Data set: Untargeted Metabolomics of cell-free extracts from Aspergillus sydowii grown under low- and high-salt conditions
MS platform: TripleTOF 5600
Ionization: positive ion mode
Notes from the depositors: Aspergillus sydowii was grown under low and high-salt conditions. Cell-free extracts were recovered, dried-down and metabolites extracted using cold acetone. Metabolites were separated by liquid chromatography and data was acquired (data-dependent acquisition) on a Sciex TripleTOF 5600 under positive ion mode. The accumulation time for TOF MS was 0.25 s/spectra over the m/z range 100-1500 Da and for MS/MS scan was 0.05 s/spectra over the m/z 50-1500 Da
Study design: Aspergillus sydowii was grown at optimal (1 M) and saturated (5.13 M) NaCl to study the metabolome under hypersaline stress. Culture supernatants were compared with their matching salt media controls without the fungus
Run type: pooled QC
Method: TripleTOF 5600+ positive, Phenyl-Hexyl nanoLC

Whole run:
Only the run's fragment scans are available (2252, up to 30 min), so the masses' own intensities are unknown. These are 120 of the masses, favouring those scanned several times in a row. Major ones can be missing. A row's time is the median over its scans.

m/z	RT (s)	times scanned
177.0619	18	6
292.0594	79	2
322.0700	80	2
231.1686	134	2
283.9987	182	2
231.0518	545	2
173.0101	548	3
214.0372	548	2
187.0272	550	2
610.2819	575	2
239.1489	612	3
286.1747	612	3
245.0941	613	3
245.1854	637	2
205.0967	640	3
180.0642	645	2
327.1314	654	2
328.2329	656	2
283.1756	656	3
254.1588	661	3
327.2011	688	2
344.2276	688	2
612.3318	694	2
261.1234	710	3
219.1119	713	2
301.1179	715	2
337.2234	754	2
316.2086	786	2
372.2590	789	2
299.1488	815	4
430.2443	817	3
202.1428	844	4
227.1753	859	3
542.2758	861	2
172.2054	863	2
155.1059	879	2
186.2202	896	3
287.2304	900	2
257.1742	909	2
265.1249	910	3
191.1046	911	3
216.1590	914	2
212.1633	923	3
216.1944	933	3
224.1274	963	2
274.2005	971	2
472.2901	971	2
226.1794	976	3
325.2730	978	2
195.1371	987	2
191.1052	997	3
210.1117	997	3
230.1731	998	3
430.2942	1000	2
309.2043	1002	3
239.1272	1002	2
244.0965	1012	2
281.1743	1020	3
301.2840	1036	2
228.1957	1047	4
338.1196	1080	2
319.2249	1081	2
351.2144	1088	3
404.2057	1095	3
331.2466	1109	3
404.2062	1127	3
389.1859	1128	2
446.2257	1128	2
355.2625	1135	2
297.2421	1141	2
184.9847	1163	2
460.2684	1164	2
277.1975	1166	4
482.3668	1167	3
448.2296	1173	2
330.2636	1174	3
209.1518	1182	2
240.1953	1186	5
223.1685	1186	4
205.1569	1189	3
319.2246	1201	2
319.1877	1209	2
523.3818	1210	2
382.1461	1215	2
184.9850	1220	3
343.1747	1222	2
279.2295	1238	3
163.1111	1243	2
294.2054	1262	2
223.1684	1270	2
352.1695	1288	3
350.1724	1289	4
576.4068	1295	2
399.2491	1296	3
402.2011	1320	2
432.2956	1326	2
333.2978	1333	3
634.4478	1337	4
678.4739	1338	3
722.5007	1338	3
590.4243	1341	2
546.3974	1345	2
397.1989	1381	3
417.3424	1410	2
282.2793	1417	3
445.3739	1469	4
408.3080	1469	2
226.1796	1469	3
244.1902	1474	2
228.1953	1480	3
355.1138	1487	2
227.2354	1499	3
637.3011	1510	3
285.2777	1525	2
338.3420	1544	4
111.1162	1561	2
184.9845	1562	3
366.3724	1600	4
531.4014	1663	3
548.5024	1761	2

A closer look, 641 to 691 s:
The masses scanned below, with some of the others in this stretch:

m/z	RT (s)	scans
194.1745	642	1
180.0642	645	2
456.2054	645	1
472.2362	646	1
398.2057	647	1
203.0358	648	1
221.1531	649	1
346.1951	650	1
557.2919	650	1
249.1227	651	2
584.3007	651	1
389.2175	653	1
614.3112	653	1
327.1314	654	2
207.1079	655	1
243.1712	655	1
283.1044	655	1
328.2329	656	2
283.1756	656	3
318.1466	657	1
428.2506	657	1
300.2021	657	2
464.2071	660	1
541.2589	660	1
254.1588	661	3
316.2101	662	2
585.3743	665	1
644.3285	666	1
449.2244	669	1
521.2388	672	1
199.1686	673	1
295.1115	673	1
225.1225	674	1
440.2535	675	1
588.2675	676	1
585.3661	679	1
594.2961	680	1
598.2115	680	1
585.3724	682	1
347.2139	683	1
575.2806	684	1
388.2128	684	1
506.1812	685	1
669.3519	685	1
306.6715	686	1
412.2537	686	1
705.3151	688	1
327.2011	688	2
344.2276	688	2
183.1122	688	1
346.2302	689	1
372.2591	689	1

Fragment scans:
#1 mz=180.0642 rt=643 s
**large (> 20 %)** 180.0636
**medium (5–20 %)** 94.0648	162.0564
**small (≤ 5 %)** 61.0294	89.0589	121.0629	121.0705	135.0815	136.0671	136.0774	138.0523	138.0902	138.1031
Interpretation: Neutral losses: C3H2O3 to 94.0648. Low-mass fragments fit 89.0589 C4H9O2+, 61.0294 C2H5O2+. No formula scored well. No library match.

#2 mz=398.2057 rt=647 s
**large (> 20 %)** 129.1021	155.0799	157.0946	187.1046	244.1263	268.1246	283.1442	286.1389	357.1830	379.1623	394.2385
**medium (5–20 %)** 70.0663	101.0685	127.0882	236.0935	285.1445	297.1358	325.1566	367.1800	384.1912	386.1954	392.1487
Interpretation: Low-mass fragments fit 70.0663 C4H8N+. Often a marker: 70.0663 (proline immonium); isomers are possible. No formula scored well. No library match.

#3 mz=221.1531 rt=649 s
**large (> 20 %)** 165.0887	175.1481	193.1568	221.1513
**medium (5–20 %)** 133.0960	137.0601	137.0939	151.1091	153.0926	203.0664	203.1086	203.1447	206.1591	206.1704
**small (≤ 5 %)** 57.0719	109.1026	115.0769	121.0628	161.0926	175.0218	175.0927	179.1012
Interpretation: Neutral losses: CH2O2 to 175.1481. No formula scored well. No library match.

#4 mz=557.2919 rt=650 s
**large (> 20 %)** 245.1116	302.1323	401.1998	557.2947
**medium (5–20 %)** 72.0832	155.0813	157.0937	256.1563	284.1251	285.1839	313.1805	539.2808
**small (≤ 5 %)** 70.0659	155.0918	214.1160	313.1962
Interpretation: Ion C24H41N6O9+, likely [M+H]+ of C24H40N6O9; structure open.
Annotated peaks:
- 557.2947 = C24H41N6O9+ (precursor)
- 539.2808 = C24H39N6O8+ (loss of H2O)
- 284.1251 = C12H18N3O5+
- 155.0918 = C6H11N4O+
- 155.0813 = C7H11N2O2+
- 70.0659 = C4H8N+
Candidates for C24H40N6O9 [M+H]+, with the chance of each:
- CC(C)C(NC(=O)CN)C(=O)NC(C(=O)NCC(=O)N1CCCC1C(=O)NC(CCC(=O)O)C(=O)O)C(C)C (in silico) 0.13
- CC(C)C(N)C(=O)NCC(=O)NC(C(=O)NCC(=O)N1CCCC1C(=O)NC(CCC(=O)O)C(=O)O)C(C)C (in silico) 0.04
- something else 0.83

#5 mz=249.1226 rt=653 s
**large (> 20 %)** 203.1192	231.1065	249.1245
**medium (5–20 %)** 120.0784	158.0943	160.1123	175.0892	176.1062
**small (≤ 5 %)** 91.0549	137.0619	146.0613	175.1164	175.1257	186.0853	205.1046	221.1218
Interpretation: Likely calcium adduct ion: CaC9H23NO4+.

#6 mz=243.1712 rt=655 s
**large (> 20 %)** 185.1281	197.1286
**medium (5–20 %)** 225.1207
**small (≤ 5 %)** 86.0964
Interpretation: Neutral losses: C2H6O to 197.1286. Formula candidates: C12H23N2O3+ 0.18. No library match.

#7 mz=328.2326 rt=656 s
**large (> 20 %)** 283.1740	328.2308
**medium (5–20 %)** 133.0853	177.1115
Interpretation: Tentatively CCOCCOCCOCCOCCOCCOCCO (C14H30O7, [M+NH4]+).
Annotated peaks:
- 328.2308 = C14H34NO7+ (precursor)
- 283.1740 = C12H27O7+ (loss of C2H7N)
- 177.1115 = C8H17O4+
- 133.0853 = C6H13O3+
Candidates for C14H30O7 [M+NH4]+, with the chance of each:
- CCOCCOCCOCCOCCOCCOCCO 0.60
- something else 0.40

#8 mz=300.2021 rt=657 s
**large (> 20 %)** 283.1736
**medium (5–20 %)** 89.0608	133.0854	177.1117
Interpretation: Hexaethylene glycol, OCCOCCOCCOCCOCCOCCO; C12H26O7, [M+NH4]+. No standard was run.
Annotated peaks:
- 283.1736 = C12H27O7+ (loss of NH3)
- 133.0854 = C6H13O3+ from *CCOCCOCCO
- 89.0608 = C4H9O2+ from *CCOCCO
Candidates for C12H26O7 [M+NH4]+, with the chance of each:
- Hexaethylene glycol, OCCOCCOCCOCCOCCOCCO 0.95
- something else 0.05

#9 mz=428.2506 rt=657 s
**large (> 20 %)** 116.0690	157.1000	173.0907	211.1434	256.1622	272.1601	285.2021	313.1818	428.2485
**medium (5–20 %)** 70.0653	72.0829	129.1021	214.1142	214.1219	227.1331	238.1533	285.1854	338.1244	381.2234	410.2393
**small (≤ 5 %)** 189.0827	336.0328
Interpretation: Ion C19H34N5O6+, likely [M+H]+ of C19H33N5O6; structure open.
Annotated peaks:
- 428.2485 = C19H34N5O6+ (precursor)
- 410.2393 = C19H32N5O5+ (loss of H2O)
- 272.1601 = C12H22N3O4+ (loss of C7H12N2O2)
- 256.1622 = C7H22N5O5+ (loss of C12H12O)
- 238.1533 = C12H20N3O2+ (loss of C7H14N2O4)
- 227.1331 = C6H19N4O5+
- 214.1219 = C14H16NO+
- 211.1434 = C11H19N2O2+
- 157.1000 = C12H13+
- 129.1021 = C6H13N2O+
- 70.0653 = C4H8N+
Candidates for C19H33N5O6 [M+H]+, with the chance of each:
- CC(C)C(N)C(=O)NCC(=O)NC(C(=O)NCC(=O)N1CCCC1C(=O)O)C(C)C (in silico) 0.10
- something else 0.90

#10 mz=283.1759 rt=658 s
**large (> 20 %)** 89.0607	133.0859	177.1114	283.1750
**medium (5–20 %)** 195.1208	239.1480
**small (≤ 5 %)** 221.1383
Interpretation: Comes out with scan 8, and together they fit one molecule, C12H26O7, as [M+NH4]+ there and [M+H]+ here. [M+H]+, C12H26O7, OCCOCCOCCOCCOCCOCCO, Hexaethylene glycol [level 2].
Annotated peaks:
- 283.1750 = C12H27O7+ (precursor)
- 239.1480 = C10H23O6+ (loss of C2H4O)
- 177.1114 = C8H17O4+ from *CCOCCOCCOCCO
- 133.0859 = C6H13O3+ from *CCOCCOCCO
- 89.0607 = C4H9O2+ from *CCOCCO

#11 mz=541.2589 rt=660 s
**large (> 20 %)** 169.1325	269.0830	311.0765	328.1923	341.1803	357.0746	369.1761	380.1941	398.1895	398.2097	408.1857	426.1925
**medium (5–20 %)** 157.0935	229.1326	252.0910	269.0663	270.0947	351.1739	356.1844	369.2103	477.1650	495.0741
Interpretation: Ion C23H37N6O9+, likely [M+H]+ of C23H36N6O9; structure open. A better scan would help confirm this.
Annotated peaks:
- 408.1857 = C18H26N5O6+ (loss of C5H11NO3)
- 398.2097 = C22H28N3O4+
- 351.1739 = C14H27N2O8+ (loss of C9H10N4O)
- 328.1923 = C20H26NO3+
- 311.0765 = C14H15O8+
- 229.1326 = C14H17N2O+

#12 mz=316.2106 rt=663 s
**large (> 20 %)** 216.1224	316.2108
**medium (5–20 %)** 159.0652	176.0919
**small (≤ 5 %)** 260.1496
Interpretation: Tentatively COC(=O)CCC(=O)OCCN1C(C)(C)CC(O)CC1(C)C (C16H29NO5, [M+H]+).
Annotated peaks:
- 316.2108 = C16H30NO5+ (precursor)
- 260.1496 = C12H22NO5+ (loss of C4H8)
- 216.1224 = C10H18NO4+ (loss of C6H12O)
- 176.0919 = C7H14NO4+ (loss of C9H16O)
- 159.0652 = C7H11O4+ (loss of C9H19NO)
Candidates for C16H29NO5 [M+H]+, with the chance of each:
- COC(=O)CCC(=O)OCCN1C(C)(C)CC(O)CC1(C)C 0.65
- C=C(CC(=O)OC)OOCCN1C(C)(C)CC(O)CC1(C)C 0.06
- COC(=O)CCC(=O)OCCN1C(C)(C)CCC(O)C1(C)C 0.03
- something else 0.26

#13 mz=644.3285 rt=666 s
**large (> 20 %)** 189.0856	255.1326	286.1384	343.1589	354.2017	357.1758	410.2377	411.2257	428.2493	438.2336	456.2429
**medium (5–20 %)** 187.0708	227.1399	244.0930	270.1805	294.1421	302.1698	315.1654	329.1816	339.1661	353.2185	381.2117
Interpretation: Ion C27H46N7O11+, likely [M+H]+ of C27H45N7O11; structure open.
Annotated peaks:
- 294.1421 = C9H20N5O6+
- 270.1805 = C13H24N3O3+
- 227.1399 = C11H19N2O3+
- 187.0708 = C7H11N2O4+

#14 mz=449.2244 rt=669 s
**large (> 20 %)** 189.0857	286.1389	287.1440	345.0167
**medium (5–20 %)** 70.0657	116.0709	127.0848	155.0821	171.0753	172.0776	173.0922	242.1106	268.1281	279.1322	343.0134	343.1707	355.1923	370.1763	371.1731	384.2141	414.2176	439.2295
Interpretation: Low-mass fragments fit 116.0709 C5H10NO2+, 70.0657 C4H8N+. No formula scored well. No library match.

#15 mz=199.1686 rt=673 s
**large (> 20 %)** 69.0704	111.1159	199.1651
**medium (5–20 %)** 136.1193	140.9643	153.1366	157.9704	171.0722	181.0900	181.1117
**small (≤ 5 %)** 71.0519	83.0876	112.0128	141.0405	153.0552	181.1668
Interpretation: Composition C12H23O2+; not identified further. A better scan would help confirm this.
Annotated peaks:
- 111.1159 = C8H15+ (loss of C4H8O2)
- 69.0704 = C5H9+ (loss of C7H14O2)

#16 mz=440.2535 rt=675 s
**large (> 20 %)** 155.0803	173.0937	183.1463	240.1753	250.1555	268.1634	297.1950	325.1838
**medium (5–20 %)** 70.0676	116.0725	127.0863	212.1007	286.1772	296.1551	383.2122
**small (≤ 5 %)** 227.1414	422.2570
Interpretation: Formula candidates: C25H34N3O4+ 0.37. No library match.

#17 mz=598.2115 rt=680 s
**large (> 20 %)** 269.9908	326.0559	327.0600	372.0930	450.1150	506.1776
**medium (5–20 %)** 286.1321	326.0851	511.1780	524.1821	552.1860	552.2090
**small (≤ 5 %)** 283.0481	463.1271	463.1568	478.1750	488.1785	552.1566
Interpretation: Best ion formula, uncertain: C27H36NO14+.
Annotated peaks:
- 552.2090 = C26H34NO12+ (loss of CH2O2)
- 511.1780 = C24H31O12+ (loss of C3H5NO2)
- 488.1785 = C21H30NO12+ (loss of C6H6O2)
- 463.1568 = C23H27O10+ (loss of C4H9NO4)
- 372.0930 = C15H18NO10+
- 326.0851 = C14H16NO8+
- 326.0559 = C6H16NO14+

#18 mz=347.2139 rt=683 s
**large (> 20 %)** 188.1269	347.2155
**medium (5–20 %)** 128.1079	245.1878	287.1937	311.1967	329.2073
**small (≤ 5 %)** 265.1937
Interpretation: Ion C16H31N2O6+, likely [M+H]+ of C16H30N2O6; structure open.
Annotated peaks:
- 347.2155 = C16H31N2O6+ (precursor)
- 329.2073 = C16H29N2O5+ (loss of H2O)
- 311.1967 = C16H27N2O4+ (loss of 2 H2O)
- 245.1878 = C12H25N2O3+ (loss of C4H6O3)
- 188.1269 = C9H18NO3+ (loss of C7H13NO3)
- 128.1079 = C7H14NO+

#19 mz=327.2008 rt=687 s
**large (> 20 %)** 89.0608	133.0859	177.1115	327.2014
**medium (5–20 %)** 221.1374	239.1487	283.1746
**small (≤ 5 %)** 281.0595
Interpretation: Composition C14H31O8+; not identified further. Class: Organooxygen compounds.
Annotated peaks:
- 327.2014 = C14H31O8+ (precursor)
- 283.1746 = C12H27O7+ (loss of C2H4O)
- 239.1487 = C10H23O6+ (loss of C4H8O2)
- 221.1374 = C10H21O5+ (loss of C4H10O3)
- 177.1115 = C8H17O4+ (loss of C6H14O4)
- 133.0859 = C6H13O3+ (loss of C8H18O5)
- 89.0608 = C4H9O2+

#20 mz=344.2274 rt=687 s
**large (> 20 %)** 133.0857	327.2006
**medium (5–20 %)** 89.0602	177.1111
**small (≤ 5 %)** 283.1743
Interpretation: heptaethylene glycol, OCCOCCOCCOCCOCCOCCOCCO; C14H30O8, [M+NH4]+. No standard was run. Class: Organooxygen compounds.
Annotated peaks:
- 327.2006 = C14H31O8+ (loss of NH3)
- 283.1743 = C12H27O7+ from *OCCOCCOCCOCCOCCOCCO
- 177.1111 = C8H17O4+ from *CCOCCOCCOCCO
- 133.0857 = C6H13O3+ from *CCOCCOCCO
- 89.0602 = C4H9O2+ from *CCOCCO
Candidates for C14H30O8 [M+NH4]+, with the chance of each:
- heptaethylene glycol, OCCOCCOCCOCCOCCOCCOCCO 0.97
- something else 0.03

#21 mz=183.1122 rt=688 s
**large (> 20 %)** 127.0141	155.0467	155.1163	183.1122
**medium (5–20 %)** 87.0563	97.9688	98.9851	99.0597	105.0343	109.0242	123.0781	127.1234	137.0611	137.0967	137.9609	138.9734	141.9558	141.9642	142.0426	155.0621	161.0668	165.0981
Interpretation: Best ion formula, uncertain: C9H15N2O2+. This spectrum alone may not be enough to confirm it.

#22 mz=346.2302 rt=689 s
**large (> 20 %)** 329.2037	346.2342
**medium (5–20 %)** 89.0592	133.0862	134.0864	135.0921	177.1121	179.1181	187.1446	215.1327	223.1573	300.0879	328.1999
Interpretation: Best ion formula, uncertain: C16H32N3O5+.

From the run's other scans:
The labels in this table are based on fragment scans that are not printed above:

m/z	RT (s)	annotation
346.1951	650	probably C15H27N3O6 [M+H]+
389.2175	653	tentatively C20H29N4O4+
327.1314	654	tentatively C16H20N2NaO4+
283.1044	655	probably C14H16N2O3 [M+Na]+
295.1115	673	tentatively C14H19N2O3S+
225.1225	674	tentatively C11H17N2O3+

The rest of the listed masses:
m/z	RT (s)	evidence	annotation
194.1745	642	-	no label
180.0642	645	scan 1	no label
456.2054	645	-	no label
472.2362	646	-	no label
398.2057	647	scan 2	no label
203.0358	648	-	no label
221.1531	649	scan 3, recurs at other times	no label (perhaps background, or a peak's tail)
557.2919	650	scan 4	probably C24H40N6O9 [M+H]+
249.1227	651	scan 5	probably a calcium adduct ion
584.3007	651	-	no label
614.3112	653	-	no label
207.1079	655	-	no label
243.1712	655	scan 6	no label
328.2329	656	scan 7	tentatively CCOCCOCCOCCOCCOCCOCCO, C14H30O7 [M+NH4]+, usually a lab contaminant
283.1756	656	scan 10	putatively Hexaethylene glycol, C12H26O7 [M+H]+, usually a lab contaminant
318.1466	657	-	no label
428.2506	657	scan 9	probably C19H33N5O6 [M+H]+
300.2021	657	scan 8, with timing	probably [M+NH4]+ of the molecule that gives 283.1756 (putatively Hexaethylene glycol), usually a lab contaminant
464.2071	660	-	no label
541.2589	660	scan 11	probably C23H36N6O9 [M+H]+
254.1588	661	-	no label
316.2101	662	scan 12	tentatively COC(=O)CCC(=O)OCCN1C(C)(C)CC(O)CC1(C)C, C16H29NO5 [M+H]+, usually a lab contaminant
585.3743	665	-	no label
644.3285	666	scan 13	probably C27H45N7O11 [M+H]+
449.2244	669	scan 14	no label
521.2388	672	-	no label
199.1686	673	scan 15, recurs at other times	probably C12H23O2+ (perhaps background, or a peak's tail)
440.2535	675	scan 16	no label
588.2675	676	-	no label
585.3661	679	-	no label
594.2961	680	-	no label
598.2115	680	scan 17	tentatively C27H36NO14+
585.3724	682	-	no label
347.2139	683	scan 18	probably C16H30N2O6 [M+H]+
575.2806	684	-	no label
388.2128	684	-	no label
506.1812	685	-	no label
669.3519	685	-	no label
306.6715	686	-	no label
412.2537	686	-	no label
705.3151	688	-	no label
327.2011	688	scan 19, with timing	probably [M+H]+ of the molecule that gives 344.2276 (heptaethylene glycol), usually a lab contaminant
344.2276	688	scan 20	heptaethylene glycol, C14H30O8 [M+NH4]+, usually a lab contaminant
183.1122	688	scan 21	tentatively C9H15N2O2+
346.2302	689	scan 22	tentatively C16H32N3O5+
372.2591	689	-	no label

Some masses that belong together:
- At 656 s, 2 masses probably come from one molecule, putatively Hexaethylene glycol (C12H26O7), usually a lab contaminant: 283.1756 [M+H]+ and 300.2021 [M+NH4]+.
- At 688 s, 2 masses probably come from one molecule, heptaethylene glycol (C14H30O8), usually a lab contaminant: 344.2276 [M+NH4]+ and 327.2011 [M+H]+.